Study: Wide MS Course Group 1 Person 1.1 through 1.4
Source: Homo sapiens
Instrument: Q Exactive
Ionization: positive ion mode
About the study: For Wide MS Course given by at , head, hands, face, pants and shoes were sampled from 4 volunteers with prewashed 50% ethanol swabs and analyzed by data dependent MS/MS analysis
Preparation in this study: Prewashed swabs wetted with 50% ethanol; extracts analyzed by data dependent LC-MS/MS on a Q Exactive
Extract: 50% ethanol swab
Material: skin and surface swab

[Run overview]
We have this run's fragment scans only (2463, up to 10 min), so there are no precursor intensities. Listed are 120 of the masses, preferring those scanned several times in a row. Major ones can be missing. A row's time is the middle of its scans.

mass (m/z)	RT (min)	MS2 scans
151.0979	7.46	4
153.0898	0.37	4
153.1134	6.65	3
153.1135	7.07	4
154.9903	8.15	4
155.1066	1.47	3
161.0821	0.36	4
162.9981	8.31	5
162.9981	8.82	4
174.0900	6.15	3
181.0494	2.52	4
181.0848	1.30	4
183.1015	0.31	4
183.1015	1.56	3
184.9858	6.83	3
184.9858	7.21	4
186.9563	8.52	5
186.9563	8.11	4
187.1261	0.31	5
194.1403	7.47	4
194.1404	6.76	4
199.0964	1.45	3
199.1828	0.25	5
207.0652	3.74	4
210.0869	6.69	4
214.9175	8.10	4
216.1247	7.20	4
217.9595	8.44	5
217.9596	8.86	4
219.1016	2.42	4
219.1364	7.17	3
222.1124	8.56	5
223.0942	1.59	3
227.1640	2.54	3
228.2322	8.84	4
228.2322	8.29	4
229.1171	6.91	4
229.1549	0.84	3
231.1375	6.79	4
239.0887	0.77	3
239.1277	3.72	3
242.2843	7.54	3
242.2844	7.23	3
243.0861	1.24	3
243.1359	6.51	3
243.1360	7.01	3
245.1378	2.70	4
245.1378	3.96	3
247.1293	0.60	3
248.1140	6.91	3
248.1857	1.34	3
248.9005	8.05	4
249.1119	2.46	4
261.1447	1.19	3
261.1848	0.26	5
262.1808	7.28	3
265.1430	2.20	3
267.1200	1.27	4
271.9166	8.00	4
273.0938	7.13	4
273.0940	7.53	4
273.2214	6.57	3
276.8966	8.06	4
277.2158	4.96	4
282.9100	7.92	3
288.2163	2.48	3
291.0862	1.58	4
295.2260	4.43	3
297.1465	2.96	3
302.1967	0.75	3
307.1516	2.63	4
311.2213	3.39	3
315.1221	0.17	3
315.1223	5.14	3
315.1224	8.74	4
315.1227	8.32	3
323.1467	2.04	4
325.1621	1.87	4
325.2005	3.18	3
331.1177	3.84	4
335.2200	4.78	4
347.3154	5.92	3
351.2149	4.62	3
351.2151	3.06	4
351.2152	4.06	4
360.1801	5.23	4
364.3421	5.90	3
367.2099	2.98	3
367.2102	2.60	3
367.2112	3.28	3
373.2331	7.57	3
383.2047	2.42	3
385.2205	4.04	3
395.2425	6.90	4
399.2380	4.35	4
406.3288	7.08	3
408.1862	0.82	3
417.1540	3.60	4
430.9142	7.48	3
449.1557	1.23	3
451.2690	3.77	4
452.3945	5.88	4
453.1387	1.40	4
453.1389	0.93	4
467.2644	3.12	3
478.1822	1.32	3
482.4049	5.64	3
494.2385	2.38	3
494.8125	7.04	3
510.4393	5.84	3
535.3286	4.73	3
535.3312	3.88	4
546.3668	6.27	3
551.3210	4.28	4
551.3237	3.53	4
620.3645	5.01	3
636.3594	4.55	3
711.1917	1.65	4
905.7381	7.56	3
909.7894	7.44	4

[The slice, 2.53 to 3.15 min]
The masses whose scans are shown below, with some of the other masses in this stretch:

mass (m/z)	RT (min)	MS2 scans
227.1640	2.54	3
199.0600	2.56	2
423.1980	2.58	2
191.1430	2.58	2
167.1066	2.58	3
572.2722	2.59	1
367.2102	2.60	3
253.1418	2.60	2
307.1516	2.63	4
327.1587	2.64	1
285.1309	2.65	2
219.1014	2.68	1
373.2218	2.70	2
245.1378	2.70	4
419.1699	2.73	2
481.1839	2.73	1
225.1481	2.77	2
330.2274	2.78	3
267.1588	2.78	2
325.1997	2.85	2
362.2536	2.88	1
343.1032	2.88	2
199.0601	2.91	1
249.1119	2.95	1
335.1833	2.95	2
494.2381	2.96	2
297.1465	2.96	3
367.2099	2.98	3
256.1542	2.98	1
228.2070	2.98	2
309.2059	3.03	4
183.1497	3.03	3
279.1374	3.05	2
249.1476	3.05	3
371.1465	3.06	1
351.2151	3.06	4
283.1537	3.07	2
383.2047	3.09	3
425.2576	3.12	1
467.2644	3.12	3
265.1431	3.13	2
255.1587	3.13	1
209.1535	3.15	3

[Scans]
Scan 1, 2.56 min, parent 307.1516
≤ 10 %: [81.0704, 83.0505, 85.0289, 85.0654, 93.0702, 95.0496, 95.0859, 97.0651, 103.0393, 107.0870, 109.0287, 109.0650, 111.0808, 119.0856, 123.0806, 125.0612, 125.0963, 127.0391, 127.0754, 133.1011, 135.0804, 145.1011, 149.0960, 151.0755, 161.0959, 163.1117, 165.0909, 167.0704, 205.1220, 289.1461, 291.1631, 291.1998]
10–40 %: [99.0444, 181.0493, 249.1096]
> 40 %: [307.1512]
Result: Likely formula C15H24O5 ([M+Na]+, ion C15H24NaO5+). Estimated probability 0.95.
Peaks: m/z 307.1512 C15H24NaO5+ (precursor); m/z 249.1096 C12H18NaO4+; m/z 205.1220 C13H17O2+; m/z 181.0493 C9H9O4+; m/z 167.0704 C9H11O3+; m/z 165.0909 C10H13O2+; m/z 163.1117 C11H15O+; m/z 161.0959 C11H13O+; m/z 151.0755 C9H11O2+; m/z 149.0960 C10H13O+; m/z 145.1011 C11H13+; m/z 133.1011 C10H13+; m/z 127.0754 C7H11O2+; m/z 127.0391 C6H7O3+; m/z 119.0856 C9H11+; m/z 111.0808 C7H11O+; m/z 109.0650 C7H9O+; m/z 109.0287 C6H5O2+; m/z 103.0393 C4H7O3+; m/z 99.0444 C5H7O2+; m/z 97.0651 C6H9O+; m/z 95.0859 C7H11+; m/z 95.0496 C6H7O+; m/z 93.0702 C7H9+; m/z 85.0654 C5H9O+; m/z 85.0289 C4H5O2+; m/z 81.0704 C6H9+

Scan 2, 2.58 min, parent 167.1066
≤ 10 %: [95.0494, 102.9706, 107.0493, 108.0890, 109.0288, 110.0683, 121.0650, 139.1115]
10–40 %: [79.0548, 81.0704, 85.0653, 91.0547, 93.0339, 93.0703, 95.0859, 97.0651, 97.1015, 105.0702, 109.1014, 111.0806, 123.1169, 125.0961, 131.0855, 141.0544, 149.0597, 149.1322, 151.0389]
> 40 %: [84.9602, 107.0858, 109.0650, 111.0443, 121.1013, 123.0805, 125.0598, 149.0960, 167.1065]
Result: Composition C10H15O2+; not identified further. Estimated probability 1.00.
Peaks: m/z 167.1065 C10H15O2+ (precursor); m/z 149.0960 C10H13O+; m/z 139.1115 C9H15O+; m/z 131.0855 C10H11+; m/z 125.0598 C7H9O2+; m/z 123.1169 C9H15+; m/z 121.1013 C9H13+; m/z 121.0650 C8H9O+; m/z 111.0806 C7H11O+; m/z 111.0443 C6H7O2+; m/z 109.1014 C8H13+; m/z 109.0650 C7H9O+; m/z 109.0288 C6H5O2+; m/z 107.0858 C8H11+; m/z 107.0493 C7H7O+; m/z 105.0702 C8H9+; m/z 97.1015 C7H13+; m/z 97.0651 C6H9O+; m/z 95.0859 C7H11+; m/z 95.0494 C6H7O+; m/z 93.0703 C7H9+; m/z 93.0339 C6H5O+; m/z 91.0547 C7H7+; m/z 85.0653 C5H9O+; m/z 81.0704 C6H9+; m/z 79.0548 C6H7+

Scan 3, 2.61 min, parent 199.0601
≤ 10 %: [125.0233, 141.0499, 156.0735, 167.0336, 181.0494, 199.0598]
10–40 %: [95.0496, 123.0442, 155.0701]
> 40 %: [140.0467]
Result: Putatively Syringic acid (C9H10O5, [M+H]+): COc1cc(C(=O)O)cc(OC)c1O. (Benzene and substituted derivatives).
Peaks: m/z 199.0598 C9H11O5+ (precursor); m/z 181.0494 C9H9O4+; m/z 167.0336 C8H7O4+; m/z 155.0701 C8H11O3+; m/z 140.0467 C7H8O3+•; m/z 125.0233 C6H5O3+; m/z 123.0442 C7H7O2+; m/z 95.0496 C6H7O+

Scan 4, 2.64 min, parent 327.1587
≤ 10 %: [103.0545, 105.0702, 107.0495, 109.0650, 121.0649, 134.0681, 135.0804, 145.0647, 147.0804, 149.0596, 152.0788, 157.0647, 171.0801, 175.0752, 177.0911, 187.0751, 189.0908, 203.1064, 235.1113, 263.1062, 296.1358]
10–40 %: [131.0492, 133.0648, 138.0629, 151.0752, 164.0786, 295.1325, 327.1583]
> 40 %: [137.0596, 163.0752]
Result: Composition C20H23O4+; not identified further. Estimated probability 1.00.
Peaks: m/z 327.1583 C20H23O4+ (precursor); m/z 295.1325 C19H19O3+; m/z 263.1062 C18H15O2+; m/z 163.0752 C10H11O2+; m/z 151.0752 C9H11O2+; m/z 145.0647 C10H9O+; m/z 137.0596 C8H9O2+; m/z 133.0648 C9H9O+; m/z 131.0492 C9H7O+; m/z 121.0649 C8H9O+; m/z 103.0545 C8H7+

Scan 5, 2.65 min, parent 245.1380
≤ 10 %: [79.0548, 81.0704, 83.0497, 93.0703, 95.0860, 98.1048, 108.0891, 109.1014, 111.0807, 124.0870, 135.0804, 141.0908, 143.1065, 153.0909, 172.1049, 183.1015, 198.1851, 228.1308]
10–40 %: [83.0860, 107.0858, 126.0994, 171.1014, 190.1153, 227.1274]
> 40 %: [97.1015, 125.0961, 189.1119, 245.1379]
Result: Composition C12H21O5+; not identified further. Estimated probability 0.99.
Peaks: m/z 245.1379 C12H21O5+ (precursor); m/z 227.1274 C12H19O4+; m/z 189.1119 C9H17O4+; m/z 171.1014 C9H15O3+; m/z 153.0909 C9H13O2+; m/z 143.1065 C8H15O2+; m/z 141.0908 C8H13O2+; m/z 109.1014 C8H13+; m/z 107.0858 C8H11+; m/z 97.1015 C7H13+; m/z 93.0703 C7H9+; m/z 83.0860 C6H11+; m/z 81.0704 C6H9+; m/z 79.0548 C6H7+

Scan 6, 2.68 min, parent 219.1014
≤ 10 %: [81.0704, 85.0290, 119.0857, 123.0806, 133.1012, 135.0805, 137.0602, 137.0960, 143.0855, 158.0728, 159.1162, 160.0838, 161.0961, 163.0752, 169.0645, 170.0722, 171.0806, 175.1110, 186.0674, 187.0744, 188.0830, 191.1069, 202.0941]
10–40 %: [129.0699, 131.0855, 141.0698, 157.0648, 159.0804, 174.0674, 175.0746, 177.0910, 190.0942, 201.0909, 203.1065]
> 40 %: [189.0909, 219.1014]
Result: Composition C13H15O3+; not identified further. Estimated probability 1.00.
Peaks: m/z 219.1014 C13H15O3+ (precursor); m/z 201.0909 C13H13O2+; m/z 191.1069 C12H15O2+; m/z 189.0909 C12H13O2+; m/z 186.0674 C12H10O2+•; m/z 177.0910 C11H13O2+; m/z 175.0746 C11H11O2+; m/z 174.0674 C11H10O2+•; m/z 171.0806 C12H11O+; m/z 169.0645 C12H9O+; m/z 163.0752 C10H11O2+; m/z 161.0961 C11H13O+; m/z 159.0804 C11H11O+; m/z 157.0648 C11H9O+; m/z 143.0855 C11H11+; m/z 141.0698 C11H9+; m/z 137.0960 C9H13O+; m/z 133.1012 C10H13+; m/z 131.0855 C10H11+; m/z 129.0699 C10H9+; m/z 119.0857 C9H11+; m/z 85.0290 C4H5O2+

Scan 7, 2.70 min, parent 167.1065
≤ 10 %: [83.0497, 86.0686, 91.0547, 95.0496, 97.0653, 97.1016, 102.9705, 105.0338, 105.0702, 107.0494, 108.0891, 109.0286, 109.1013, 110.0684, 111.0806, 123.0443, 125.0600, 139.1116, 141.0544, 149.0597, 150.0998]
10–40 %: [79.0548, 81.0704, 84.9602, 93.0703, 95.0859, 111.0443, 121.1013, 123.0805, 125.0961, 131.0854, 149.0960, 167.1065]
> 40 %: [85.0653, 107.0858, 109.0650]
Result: Composition C10H15O2+; not identified further. Estimated probability 1.00.
Peaks: m/z 167.1065 C10H15O2+ (precursor); m/z 149.0960 C10H13O+; m/z 139.1116 C9H15O+; m/z 131.0854 C10H11+; m/z 125.0600 C7H9O2+; m/z 123.0443 C7H7O2+; m/z 121.1013 C9H13+; m/z 111.0806 C7H11O+; m/z 111.0443 C6H7O2+; m/z 109.0650 C7H9O+; m/z 107.0858 C8H11+; m/z 107.0494 C7H7O+; m/z 105.0702 C8H9+; m/z 105.0338 C7H5O+; m/z 97.1016 C7H13+; m/z 97.0653 C6H9O+; m/z 95.0859 C7H11+; m/z 95.0496 C6H7O+; m/z 93.0703 C7H9+; m/z 91.0547 C7H7+; m/z 85.0653 C5H9O+; m/z 81.0704 C6H9+; m/z 79.0548 C6H7+

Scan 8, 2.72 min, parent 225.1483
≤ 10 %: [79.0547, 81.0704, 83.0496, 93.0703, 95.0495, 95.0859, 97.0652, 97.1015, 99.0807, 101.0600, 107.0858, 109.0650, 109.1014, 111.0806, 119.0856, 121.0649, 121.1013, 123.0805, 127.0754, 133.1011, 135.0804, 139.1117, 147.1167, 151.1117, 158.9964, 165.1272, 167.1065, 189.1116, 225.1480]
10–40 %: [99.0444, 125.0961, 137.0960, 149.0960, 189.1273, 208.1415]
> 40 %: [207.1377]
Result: Composition C13H21O3+; not identified further. Estimated probability 1.00.
Peaks: m/z 225.1480 C13H21O3+ (precursor); m/z 207.1377 C13H19O2+; m/z 189.1273 C13H17O+; m/z 167.1065 C10H15O2+; m/z 165.1272 C11H17O+; m/z 151.1117 C10H15O+; m/z 149.0960 C10H13O+; m/z 147.1167 C11H15+; m/z 137.0960 C9H13O+; m/z 127.0754 C7H11O2+; m/z 121.1013 C9H13+; m/z 121.0649 C8H9O+; m/z 119.0856 C9H11+; m/z 109.1014 C8H13+; m/z 109.0650 C7H9O+; m/z 107.0858 C8H11+; m/z 101.0600 C5H9O2+; m/z 99.0807 C6H11O+; m/z 99.0444 C5H7O2+; m/z 97.1015 C7H13+; m/z 97.0652 C6H9O+; m/z 95.0859 C7H11+; m/z 95.0495 C6H7O+; m/z 93.0703 C7H9+; m/z 81.0704 C6H9+

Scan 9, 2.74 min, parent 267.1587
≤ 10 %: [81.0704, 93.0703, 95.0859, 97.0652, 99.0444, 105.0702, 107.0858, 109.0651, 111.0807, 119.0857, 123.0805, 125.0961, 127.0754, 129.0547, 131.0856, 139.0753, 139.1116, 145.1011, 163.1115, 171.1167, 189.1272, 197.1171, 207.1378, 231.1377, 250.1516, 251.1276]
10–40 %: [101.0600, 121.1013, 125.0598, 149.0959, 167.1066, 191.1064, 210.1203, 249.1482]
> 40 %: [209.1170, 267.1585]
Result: Composition C15H23O4+; not identified further. Estimated probability 1.00.
Peaks: m/z 267.1585 C15H23O4+ (precursor); m/z 251.1276 C14H19O4+; m/z 249.1482 C15H21O3+; m/z 231.1377 C15H19O2+; m/z 209.1170 C12H17O3+; m/z 207.1378 C13H19O2+; m/z 197.1171 C11H17O3+; m/z 191.1064 C12H15O2+; m/z 189.1272 C13H17O+; m/z 171.1167 C13H15+; m/z 167.1066 C10H15O2+; m/z 163.1115 C11H15O+; m/z 149.0959 C10H13O+; m/z 145.1011 C11H13+; m/z 139.1116 C9H15O+; m/z 139.0753 C8H11O2+; m/z 131.0856 C10H11+; m/z 127.0754 C7H11O2+; m/z 125.0598 C7H9O2+; m/z 121.1013 C9H13+; m/z 119.0857 C9H11+; m/z 111.0807 C7H11O+; m/z 109.0651 C7H9O+; m/z 107.0858 C8H11+; m/z 101.0600 C5H9O2+; m/z 99.0444 C5H7O2+; m/z 97.0652 C6H9O+; m/z 95.0859 C7H11+; m/z 93.0703 C7H9+

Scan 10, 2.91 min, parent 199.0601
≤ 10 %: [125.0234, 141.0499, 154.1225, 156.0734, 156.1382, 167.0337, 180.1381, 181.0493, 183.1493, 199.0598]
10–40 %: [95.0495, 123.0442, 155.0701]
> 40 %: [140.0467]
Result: Level 2: Syringic acid | C9H10O5 | [M+H]+ | COc1cc(C(=O)O)cc(OC)c1O. (Benzenoids / Benzene and substituted derivatives).
Peaks: m/z 199.0598 C9H11O5+ (precursor); m/z 181.0493 C9H9O4+; m/z 167.0337 C8H7O4+; m/z 155.0701 C8H11O3+; m/z 140.0467 C7H8O3+•; m/z 125.0234 C6H5O3+; m/z 123.0442 C7H7O2+; m/z 95.0495 C6H7O+

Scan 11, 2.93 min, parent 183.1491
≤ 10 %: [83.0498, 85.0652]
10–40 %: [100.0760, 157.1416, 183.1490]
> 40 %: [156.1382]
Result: Likely formula C10H18N2O ([M+H]+, ion C10H19N2O+). Estimated probability 0.99.
Peaks: m/z 183.1490 C10H19N2O+ (precursor); m/z 156.1382 C9H18NO+; m/z 100.0760 C5H10NO+; m/z 85.0652 C5H9O+

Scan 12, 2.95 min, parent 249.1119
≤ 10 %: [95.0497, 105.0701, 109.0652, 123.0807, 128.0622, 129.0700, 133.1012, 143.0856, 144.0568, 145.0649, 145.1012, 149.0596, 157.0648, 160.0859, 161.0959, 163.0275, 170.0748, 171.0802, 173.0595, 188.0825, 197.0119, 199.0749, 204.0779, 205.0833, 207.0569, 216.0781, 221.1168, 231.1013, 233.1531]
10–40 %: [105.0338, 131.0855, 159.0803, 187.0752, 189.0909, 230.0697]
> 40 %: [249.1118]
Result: Composition C14H17O4+; not identified further. Estimated probability 1.00.
Peaks: m/z 249.1118 C14H17O4+ (precursor); m/z 231.1013 C14H15O3+; m/z 221.1168 C13H17O3+; m/z 216.0781 C13H12O3+•; m/z 204.0779 C12H12O3+•; m/z 199.0749 C13H11O2+; m/z 189.0909 C12H13O2+; m/z 188.0825 C12H12O2+•; m/z 187.0752 C12H11O2+; m/z 173.0595 C11H9O2+; m/z 171.0802 C12H11O+; m/z 161.0959 C11H13O+; m/z 159.0803 C11H11O+; m/z 157.0648 C11H9O+; m/z 149.0596 C9H9O2+; m/z 145.1012 C11H13+; m/z 145.0649 C10H9O+; m/z 144.0568 C10H8O+•; m/z 143.0856 C11H11+; m/z 133.1012 C10H13+; m/z 131.0855 C10H11+; m/z 129.0700 C10H9+; m/z 128.0622 C10H8+•; m/z 109.0652 C7H9O+; m/z 105.0701 C8H9+; m/z 105.0338 C7H5O+; m/z 95.0497 C6H7O+

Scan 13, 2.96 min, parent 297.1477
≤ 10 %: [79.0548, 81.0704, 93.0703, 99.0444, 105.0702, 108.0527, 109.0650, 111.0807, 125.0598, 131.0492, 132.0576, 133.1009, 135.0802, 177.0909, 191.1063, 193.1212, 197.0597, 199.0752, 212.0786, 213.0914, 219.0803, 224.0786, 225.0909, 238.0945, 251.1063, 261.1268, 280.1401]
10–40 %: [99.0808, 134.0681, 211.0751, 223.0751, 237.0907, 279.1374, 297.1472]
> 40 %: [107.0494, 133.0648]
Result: Composition C19H21O3+; not identified further. Estimated probability 1.00.
Peaks: m/z 297.1472 C19H21O3+ (precursor); m/z 279.1374 C19H19O2+; m/z 261.1268 C19H17O+; m/z 251.1063 C17H15O2+; m/z 237.0907 C16H13O2+; m/z 223.0751 C15H11O2+; m/z 211.0751 C14H11O2+; m/z 199.0752 C13H11O2+; m/z 191.1063 C12H15O2+; m/z 177.0909 C11H13O2+; m/z 133.0648 C9H9O+; m/z 131.0492 C9H7O+; m/z 107.0494 C7H7O+; m/z 105.0702 C8H9+; m/z 99.0808 C6H11O+; m/z 81.0704 C6H9+

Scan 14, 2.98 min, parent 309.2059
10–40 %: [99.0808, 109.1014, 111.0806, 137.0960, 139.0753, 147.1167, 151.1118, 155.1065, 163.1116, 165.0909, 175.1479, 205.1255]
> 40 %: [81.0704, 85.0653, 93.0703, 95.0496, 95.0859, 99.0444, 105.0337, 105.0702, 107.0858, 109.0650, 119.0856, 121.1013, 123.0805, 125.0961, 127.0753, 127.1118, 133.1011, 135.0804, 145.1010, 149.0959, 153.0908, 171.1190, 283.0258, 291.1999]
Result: Composition C18H29O4+; not identified further. Estimated probability 0.99.
Peaks: m/z 175.1479 C13H19+; m/z 165.0909 C10H13O2+; m/z 163.1116 C11H15O+; m/z 155.1065 C9H15O2+; m/z 153.0908 C9H13O2+; m/z 151.1118 C10H15O+; m/z 149.0959 C10H13O+; m/z 147.1167 C11H15+; m/z 145.1010 C11H13+; m/z 139.0753 C8H11O2+; m/z 137.0960 C9H13O+; m/z 133.1011 C10H13+; m/z 127.1118 C8H15O+; m/z 127.0753 C7H11O2+; m/z 121.1013 C9H13+; m/z 119.0856 C9H11+; m/z 111.0806 C7H11O+; m/z 109.1014 C8H13+; m/z 109.0650 C7H9O+; m/z 107.0858 C8H11+; m/z 105.0702 C8H9+; m/z 105.0337 C7H5O+; m/z 99.0808 C6H11O+; m/z 99.0444 C5H7O2+; m/z 95.0859 C7H11+; m/z 95.0496 C6H7O+; m/z 93.0703 C7H9+; m/z 85.0653 C5H9O+; m/z 81.0704 C6H9+

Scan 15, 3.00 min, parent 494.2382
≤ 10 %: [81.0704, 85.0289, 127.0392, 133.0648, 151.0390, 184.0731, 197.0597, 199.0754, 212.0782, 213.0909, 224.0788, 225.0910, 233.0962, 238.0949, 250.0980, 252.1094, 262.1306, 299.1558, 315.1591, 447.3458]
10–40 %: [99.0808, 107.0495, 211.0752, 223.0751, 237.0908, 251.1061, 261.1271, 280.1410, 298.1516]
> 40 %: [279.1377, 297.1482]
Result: Likely formula C25H32O9 ([M+NH4]+, ion C25H36NO9+). Estimated probability 1.00.
Peaks: m/z 297.1482 C19H21O3+; m/z 261.1271 C19H17O+; m/z 251.1061 C17H15O2+; m/z 237.0908 C16H13O2+; m/z 225.0910 C15H13O2+; m/z 223.0751 C15H11O2+; m/z 213.0909 C14H13O2+; m/z 211.0752 C14H11O2+; m/z 199.0754 C13H11O2+; m/z 151.0390 C8H7O3+; m/z 133.0648 C9H9O+; m/z 107.0495 C7H7O+; m/z 99.0808 C6H11O+; m/z 85.0289 C4H5O2+

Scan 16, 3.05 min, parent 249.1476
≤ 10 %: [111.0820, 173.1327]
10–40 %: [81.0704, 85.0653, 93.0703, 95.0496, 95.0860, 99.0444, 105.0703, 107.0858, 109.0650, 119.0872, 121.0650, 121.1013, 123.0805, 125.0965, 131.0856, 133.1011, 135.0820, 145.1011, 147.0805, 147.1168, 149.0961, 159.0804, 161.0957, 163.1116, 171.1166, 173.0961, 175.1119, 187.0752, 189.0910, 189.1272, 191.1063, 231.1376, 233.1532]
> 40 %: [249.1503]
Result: Level 3: C15H20O3 | [M+H]+ | Eremofortin B or isomer | C=C(C)C1CC2(C)C(=CC1=O)C1OC1C(O)C2C Alternative with the same formula: CC(C)=C1CC2(C)C(=CC1=O)C1OC1C(O)C2C. Compound class: Organoheterocyclic compounds / Oxepanes.
Peaks: m/z 249.1503 C15H21O3+ (precursor); m/z 191.1063 C12H15O2+; m/z 189.1272 C13H17O+; m/z 175.1119 C12H15O+; m/z 173.1327 C13H17+; m/z 173.0961 C12H13O+; m/z 163.1116 C11H15O+; m/z 161.0957 C11H13O+; m/z 159.0804 C11H11O+; m/z 149.0961 C10H13O+; m/z 147.1168 C11H15+; m/z 147.0805 C10H11O+; m/z 145.1011 C11H13+; m/z 133.1011 C10H13+; m/z 131.0856 C10H11+; m/z 121.1013 C9H13+; m/z 121.0650 C8H9O+; m/z 109.0650 C7H9O+; m/z 107.0858 C8H11+; m/z 105.0703 C8H9+; m/z 95.0860 C7H11+; m/z 95.0496 C6H7O+; m/z 93.0703 C7H9+; m/z 81.0704 C6H9+

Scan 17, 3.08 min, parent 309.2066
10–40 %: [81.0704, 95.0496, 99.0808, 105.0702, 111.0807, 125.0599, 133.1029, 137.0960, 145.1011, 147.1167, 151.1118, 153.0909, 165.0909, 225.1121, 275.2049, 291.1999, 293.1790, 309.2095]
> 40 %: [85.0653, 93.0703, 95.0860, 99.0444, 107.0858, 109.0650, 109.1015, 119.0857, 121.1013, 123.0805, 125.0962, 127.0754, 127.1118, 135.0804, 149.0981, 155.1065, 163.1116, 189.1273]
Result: Composition C18H29O4+; not identified further. Estimated probability 1.00.
Peaks: m/z 309.2095 C18H29O4+ (precursor); m/z 225.1121 C12H17O4+; m/z 189.1273 C13H17O+; m/z 165.0909 C10H13O2+; m/z 163.1116 C11H15O+; m/z 155.1065 C9H15O2+; m/z 153.0909 C9H13O2+; m/z 151.1118 C10H15O+; m/z 147.1167 C11H15+; m/z 145.1011 C11H13+; m/z 137.0960 C9H13O+; m/z 127.1118 C8H15O+; m/z 127.0754 C7H11O2+; m/z 125.0599 C7H9O2+; m/z 121.1013 C9H13+; m/z 119.0857 C9H11+; m/z 111.0807 C7H11O+; m/z 109.1015 C8H13+; m/z 109.0650 C7H9O+; m/z 107.0858 C8H11+; m/z 105.0702 C8H9+; m/z 99.0808 C6H11O+; m/z 99.0444 C5H7O2+; m/z 95.0860 C7H11+; m/z 95.0496 C6H7O+; m/z 93.0703 C7H9+; m/z 85.0653 C5H9O+; m/z 81.0704 C6H9+

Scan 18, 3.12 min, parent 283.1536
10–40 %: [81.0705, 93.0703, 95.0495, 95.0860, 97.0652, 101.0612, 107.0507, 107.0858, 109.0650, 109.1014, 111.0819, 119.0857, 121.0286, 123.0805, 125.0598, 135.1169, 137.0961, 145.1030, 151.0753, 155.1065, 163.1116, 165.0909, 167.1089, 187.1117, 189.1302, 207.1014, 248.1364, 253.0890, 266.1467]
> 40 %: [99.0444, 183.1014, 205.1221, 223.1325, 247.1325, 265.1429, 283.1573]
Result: Composition C15H23O5+; not identified further. Estimated probability 1.00.
Peaks: m/z 283.1573 C15H23O5+ (precursor); m/z 265.1429 C15H21O4+; m/z 247.1325 C15H19O3+; m/z 223.1325 C13H19O3+; m/z 207.1014 C12H15O3+; m/z 205.1221 C13H17O2+; m/z 187.1117 C13H15O+; m/z 183.1014 C10H15O3+; m/z 165.0909 C10H13O2+; m/z 163.1116 C11H15O+; m/z 155.1065 C9H15O2+; m/z 151.0753 C9H11O2+; m/z 137.0961 C9H13O+; m/z 135.1169 C10H15+; m/z 125.0598 C7H9O2+; m/z 121.0286 C7H5O2+; m/z 119.0857 C9H11+; m/z 109.1014 C8H13+; m/z 109.0650 C7H9O+; m/z 107.0858 C8H11+; m/z 99.0444 C5H7O2+; m/z 97.0652 C6H9O+; m/z 95.0860 C7H11+; m/z 95.0495 C6H7O+; m/z 93.0703 C7H9+; m/z 81.0705 C6H9+

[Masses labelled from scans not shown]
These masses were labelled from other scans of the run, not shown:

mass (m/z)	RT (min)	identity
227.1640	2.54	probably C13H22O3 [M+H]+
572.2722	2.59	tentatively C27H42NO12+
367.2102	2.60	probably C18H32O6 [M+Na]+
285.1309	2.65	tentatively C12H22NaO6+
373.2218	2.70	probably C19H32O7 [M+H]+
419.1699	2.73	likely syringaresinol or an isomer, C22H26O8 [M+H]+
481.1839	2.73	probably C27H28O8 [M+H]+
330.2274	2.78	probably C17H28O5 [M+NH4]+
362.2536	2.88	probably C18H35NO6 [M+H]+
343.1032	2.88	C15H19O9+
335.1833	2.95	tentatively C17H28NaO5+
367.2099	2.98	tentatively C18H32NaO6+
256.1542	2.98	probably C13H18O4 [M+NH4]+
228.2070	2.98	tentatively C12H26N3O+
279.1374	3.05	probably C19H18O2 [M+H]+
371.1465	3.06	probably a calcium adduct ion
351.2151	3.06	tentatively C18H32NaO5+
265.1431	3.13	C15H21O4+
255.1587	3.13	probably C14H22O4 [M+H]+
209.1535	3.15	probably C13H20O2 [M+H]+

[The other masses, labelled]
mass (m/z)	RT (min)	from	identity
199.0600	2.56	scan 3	putatively Syringic acid, C9H10O5 [M+H]+
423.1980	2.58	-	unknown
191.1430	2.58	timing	probably [M+H-2H2O]+ of the molecule that gives 227.1640 (C13H22O3)
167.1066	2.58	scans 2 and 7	C10H15O2+
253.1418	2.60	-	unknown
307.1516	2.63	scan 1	probably C15H24O5 [M+Na]+
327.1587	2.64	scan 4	C20H23O4+
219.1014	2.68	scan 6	C13H15O3+
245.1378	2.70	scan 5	C12H21O5+
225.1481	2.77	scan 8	C13H21O3+
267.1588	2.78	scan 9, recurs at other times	C15H23O4+ (perhaps background, or a peak's tail)
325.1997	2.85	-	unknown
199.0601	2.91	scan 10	putatively Syringic acid, C9H10O5 [M+H]+
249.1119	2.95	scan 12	C14H17O4+
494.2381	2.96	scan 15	probably C25H32O9 [M+NH4]+
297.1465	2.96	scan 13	C19H21O3+
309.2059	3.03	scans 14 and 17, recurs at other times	C18H29O4+ (perhaps background, or a peak's tail)
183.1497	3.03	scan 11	probably C10H18N2O [M+H]+
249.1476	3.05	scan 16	tentatively Eremofortin B or an isomer, C15H20O3 [M+H]+
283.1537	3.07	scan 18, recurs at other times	C15H23O5+ (perhaps background, or a peak's tail)
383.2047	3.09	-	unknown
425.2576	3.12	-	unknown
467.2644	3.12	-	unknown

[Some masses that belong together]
- At 2.54 min, 2 masses probably come from one molecule, C13H22O3: 227.1640 [M+H]+ and 191.1430 [M+H-2H2O]+.